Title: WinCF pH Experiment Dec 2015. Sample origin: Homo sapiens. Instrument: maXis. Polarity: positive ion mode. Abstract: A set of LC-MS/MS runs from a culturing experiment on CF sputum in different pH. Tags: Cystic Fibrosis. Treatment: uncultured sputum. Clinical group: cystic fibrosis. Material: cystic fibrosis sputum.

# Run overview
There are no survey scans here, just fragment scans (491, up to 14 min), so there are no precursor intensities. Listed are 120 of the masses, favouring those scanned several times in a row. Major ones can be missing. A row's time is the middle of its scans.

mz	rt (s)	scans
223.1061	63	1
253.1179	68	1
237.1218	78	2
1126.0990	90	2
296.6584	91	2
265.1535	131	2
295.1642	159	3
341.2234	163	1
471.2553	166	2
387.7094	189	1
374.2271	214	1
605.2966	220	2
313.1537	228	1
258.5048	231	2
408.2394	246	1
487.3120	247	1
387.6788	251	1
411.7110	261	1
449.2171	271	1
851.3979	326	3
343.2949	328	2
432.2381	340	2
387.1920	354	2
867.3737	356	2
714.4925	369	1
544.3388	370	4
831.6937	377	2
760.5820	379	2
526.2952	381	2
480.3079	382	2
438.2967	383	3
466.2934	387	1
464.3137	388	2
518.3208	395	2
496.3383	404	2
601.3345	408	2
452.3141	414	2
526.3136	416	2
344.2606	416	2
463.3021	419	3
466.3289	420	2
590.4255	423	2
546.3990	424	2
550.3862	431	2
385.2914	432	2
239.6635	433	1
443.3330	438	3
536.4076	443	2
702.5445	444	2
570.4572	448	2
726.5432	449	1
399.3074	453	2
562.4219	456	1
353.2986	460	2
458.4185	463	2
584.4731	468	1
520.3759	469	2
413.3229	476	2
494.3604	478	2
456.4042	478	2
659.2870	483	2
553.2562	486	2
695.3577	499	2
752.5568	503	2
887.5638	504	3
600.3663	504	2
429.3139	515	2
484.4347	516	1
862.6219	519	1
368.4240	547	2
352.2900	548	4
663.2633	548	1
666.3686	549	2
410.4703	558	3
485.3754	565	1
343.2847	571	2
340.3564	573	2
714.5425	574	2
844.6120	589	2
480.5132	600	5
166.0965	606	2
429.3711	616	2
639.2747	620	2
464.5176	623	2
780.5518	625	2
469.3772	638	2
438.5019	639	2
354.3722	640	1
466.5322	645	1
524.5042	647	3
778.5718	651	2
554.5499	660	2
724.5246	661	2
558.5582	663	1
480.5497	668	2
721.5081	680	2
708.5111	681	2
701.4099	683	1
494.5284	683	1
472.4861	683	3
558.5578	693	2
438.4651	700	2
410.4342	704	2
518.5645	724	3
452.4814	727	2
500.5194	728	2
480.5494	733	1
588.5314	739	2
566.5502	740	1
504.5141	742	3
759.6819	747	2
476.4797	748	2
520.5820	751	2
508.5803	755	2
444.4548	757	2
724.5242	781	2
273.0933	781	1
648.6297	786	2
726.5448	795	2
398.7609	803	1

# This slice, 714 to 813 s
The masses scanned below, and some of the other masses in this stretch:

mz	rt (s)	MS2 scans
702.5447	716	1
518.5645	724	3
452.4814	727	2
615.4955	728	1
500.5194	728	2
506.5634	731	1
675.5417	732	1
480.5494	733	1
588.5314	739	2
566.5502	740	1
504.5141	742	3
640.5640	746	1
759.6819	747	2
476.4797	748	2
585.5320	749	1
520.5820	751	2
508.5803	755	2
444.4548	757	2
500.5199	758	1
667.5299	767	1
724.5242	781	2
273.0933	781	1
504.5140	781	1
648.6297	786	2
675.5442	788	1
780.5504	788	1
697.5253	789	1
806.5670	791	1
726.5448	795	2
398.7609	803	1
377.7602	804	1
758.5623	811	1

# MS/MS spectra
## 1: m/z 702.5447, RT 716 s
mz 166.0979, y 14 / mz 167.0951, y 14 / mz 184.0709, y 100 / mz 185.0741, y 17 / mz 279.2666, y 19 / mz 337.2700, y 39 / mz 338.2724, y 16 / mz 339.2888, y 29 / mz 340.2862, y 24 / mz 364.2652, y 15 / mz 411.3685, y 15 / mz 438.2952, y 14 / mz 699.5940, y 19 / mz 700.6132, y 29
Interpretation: Unassigned.

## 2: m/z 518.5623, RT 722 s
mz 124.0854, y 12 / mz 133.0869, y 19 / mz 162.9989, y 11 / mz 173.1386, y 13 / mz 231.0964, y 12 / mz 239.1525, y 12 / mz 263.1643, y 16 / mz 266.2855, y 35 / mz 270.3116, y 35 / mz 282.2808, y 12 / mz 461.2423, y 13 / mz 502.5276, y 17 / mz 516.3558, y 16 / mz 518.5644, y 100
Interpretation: Ion formula probably C36H72N+. Some main peaks are unassigned, so the spectrum may be mixed.

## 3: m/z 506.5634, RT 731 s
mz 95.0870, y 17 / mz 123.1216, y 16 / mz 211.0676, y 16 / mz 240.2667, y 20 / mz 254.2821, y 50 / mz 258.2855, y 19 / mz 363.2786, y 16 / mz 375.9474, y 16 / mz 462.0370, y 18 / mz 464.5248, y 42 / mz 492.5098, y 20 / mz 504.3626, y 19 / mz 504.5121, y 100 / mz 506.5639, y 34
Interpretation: Ion formula probably C35H72N+. Some main peaks are unassigned, so the spectrum may be mixed.

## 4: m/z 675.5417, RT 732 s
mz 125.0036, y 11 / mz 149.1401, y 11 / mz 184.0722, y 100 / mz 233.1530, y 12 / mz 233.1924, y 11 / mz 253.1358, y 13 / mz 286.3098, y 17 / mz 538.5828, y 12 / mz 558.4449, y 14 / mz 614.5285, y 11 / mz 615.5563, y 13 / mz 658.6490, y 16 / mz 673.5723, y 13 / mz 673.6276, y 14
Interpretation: Level 3: SM 32:1;O2 | C37H75N2O6P | [M+H]+.
Annotated peaks: 614.5285 C36H73NO4P+ (loss of CH3NO2) | 286.3098 C18H40NO+ | 233.1530 C15H21O2+

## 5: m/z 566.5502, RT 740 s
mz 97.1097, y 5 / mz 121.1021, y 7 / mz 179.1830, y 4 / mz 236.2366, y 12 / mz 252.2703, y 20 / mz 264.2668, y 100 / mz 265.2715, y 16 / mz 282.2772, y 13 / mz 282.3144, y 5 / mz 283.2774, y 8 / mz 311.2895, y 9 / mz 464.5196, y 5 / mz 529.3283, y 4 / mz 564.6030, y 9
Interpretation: Level 3: Cer 18:1;O2/18:0 | C36H71NO3 | [M+H]+. Double-bond positions are not determined.
Annotated peaks: 464.5196 C32H66N+ | 282.3144 C19H40N+ | 282.2772 C18H36NO+ | 264.2668 C18H34N+ | 236.2366 C16H30N+

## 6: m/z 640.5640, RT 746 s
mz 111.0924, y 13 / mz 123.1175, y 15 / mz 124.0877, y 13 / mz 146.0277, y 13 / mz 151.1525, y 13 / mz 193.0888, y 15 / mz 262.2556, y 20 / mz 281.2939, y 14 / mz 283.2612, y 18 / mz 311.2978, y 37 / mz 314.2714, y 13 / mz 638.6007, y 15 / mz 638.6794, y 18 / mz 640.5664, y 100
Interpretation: Small ions: 123.1175 C9H15+, 111.0924 C6H11N2+.

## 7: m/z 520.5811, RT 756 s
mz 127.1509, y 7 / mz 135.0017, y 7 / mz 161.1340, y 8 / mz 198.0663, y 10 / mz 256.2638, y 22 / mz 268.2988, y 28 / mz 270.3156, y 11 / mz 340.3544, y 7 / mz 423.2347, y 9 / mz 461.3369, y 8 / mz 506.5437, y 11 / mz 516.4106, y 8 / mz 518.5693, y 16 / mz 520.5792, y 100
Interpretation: No confident match or formula.

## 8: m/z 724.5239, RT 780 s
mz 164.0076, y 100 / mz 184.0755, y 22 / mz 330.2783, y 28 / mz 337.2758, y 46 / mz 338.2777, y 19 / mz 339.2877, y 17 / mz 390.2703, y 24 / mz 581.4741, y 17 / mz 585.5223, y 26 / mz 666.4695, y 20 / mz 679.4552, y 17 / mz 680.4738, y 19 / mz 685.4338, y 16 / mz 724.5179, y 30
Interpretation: Ion formula probably C41H75NO7P+. This scan alone may not settle the call.

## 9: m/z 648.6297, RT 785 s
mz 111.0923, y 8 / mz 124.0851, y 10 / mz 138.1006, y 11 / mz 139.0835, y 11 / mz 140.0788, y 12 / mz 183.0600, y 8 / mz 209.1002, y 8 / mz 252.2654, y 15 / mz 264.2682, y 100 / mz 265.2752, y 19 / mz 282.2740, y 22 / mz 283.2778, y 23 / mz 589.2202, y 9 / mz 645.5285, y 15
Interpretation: Ion C42H82NO3+, likely [M+H]+ of C42H81NO3; structure open. This scan alone may not settle the call. Estimated probability 0.86.
Annotated peaks: 264.2682 C18H34N+

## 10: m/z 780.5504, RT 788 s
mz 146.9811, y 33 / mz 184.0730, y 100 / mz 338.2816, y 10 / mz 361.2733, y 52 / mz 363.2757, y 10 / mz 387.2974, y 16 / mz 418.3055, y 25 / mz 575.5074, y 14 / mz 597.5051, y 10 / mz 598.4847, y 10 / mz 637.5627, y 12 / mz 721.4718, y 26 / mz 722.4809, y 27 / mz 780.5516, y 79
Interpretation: Ion C44H79NO8P+, likely [M+H]+ of C44H78NO8P; structure open. Estimated probability 0.75. Class: Glycerophospholipids.
Annotated peaks: 780.5516 precursor | 722.4809 C41H71O8P+• | 418.3055 C22H45NO4P+ | 361.2733 C23H37O3+

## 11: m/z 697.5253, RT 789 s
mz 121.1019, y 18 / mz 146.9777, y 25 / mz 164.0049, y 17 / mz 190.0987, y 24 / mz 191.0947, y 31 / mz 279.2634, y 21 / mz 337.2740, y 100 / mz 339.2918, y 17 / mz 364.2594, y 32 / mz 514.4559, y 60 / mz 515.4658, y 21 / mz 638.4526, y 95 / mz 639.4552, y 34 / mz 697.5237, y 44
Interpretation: Tentatively the lipid SM 34:4;O2 (C39H73N2O6P, [M+H]+). This scan alone may not settle the call. Estimated probability 0.67.
Annotated peaks: 697.5237 precursor | 638.4526 C36H65NO6P+ (loss of C3H9N) | 364.2594 C18H39NO4P+ | 121.1019 C9H13+

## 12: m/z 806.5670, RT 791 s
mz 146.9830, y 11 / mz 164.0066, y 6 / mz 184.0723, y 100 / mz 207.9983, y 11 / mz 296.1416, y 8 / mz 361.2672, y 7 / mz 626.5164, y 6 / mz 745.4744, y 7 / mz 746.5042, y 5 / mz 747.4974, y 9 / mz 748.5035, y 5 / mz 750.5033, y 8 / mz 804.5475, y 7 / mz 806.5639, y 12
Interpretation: Ion C46H81NO8P+, likely [M+H]+ of C46H80NO8P; structure open. Estimated probability 0.82. Class: Glycerophospholipids.
Annotated peaks: 806.5639 precursor | 750.5033 C42H73NO8P+ (loss of C4H8) | 747.4974 C43H72O8P+ (loss of C3H9N) | 746.5042 C43H73NO7P+ (loss of C3H8O) | 207.9983 C5H7NO6P+ | 146.9830 C4H4O4P+

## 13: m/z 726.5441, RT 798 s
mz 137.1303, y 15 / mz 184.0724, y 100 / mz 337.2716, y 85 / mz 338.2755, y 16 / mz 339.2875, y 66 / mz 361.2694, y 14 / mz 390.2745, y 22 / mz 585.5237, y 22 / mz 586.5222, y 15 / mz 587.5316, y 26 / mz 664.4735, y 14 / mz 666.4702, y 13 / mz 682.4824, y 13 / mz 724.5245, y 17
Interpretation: Ion formula probably C41H77NO7P+. This scan alone may not settle the call. Estimated probability 0.75.
Annotated peaks: 682.4824 C38H69NO7P+ (loss of C3H8) | 585.5237 C39H69O3+ | 390.2745 C20H41NO4P+ | 339.2875 C21H39O3+ | 337.2716 C21H37O3+

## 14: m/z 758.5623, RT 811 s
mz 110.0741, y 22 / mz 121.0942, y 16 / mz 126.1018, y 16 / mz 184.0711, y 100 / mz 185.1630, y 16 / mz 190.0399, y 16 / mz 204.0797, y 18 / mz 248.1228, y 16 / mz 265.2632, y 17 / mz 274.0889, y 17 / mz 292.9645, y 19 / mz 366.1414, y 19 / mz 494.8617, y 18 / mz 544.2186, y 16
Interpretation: Lipid: PC 34:2 (C42H80NO8P, [M+H]+). Sum composition; the individual chains are not resolved.
Annotated peaks: 204.0797 C15H10N+

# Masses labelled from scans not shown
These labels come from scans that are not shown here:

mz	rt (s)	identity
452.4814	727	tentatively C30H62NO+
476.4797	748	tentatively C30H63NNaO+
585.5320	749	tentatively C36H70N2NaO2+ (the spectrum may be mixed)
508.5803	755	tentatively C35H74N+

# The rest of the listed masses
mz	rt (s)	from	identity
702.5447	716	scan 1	not assigned
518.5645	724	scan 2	tentatively C36H72N+ (the spectrum may be mixed)
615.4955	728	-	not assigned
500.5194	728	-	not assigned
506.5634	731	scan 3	tentatively C35H72N+ (the spectrum may be mixed)
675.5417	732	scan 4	SM 32:1;O2, C37H75N2O6P [M+H]+
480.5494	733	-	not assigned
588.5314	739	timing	probably [M+Na]+ of the molecule that gives 566.5502 (Cer 18:1;O2/18:0)
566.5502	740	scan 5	Cer 18:1;O2/18:0, C36H71NO3 [M+H]+
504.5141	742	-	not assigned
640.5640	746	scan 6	not assigned
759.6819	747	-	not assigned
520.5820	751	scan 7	not assigned
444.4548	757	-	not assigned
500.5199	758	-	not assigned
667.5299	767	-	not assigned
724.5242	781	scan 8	tentatively C41H75NO7P+
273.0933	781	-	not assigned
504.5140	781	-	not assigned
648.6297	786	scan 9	probably C42H81NO3 [M+H]+
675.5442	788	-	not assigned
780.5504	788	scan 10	probably C44H78NO8P [M+H]+
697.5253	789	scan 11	tentatively SM 34:4;O2, C39H73N2O6P [M+H]+
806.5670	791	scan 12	probably C46H80NO8P [M+H]+
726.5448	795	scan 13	tentatively C41H77NO7P+
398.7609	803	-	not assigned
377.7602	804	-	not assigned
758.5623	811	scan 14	PC 34:2, C42H80NO8P [M+H]+

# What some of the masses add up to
- At 740 s, 2 masses probably come from one molecule, Cer 18:1;O2/18:0 (C36H71NO3): 566.5502 [M+H]+ and 588.5314 [M+Na]+.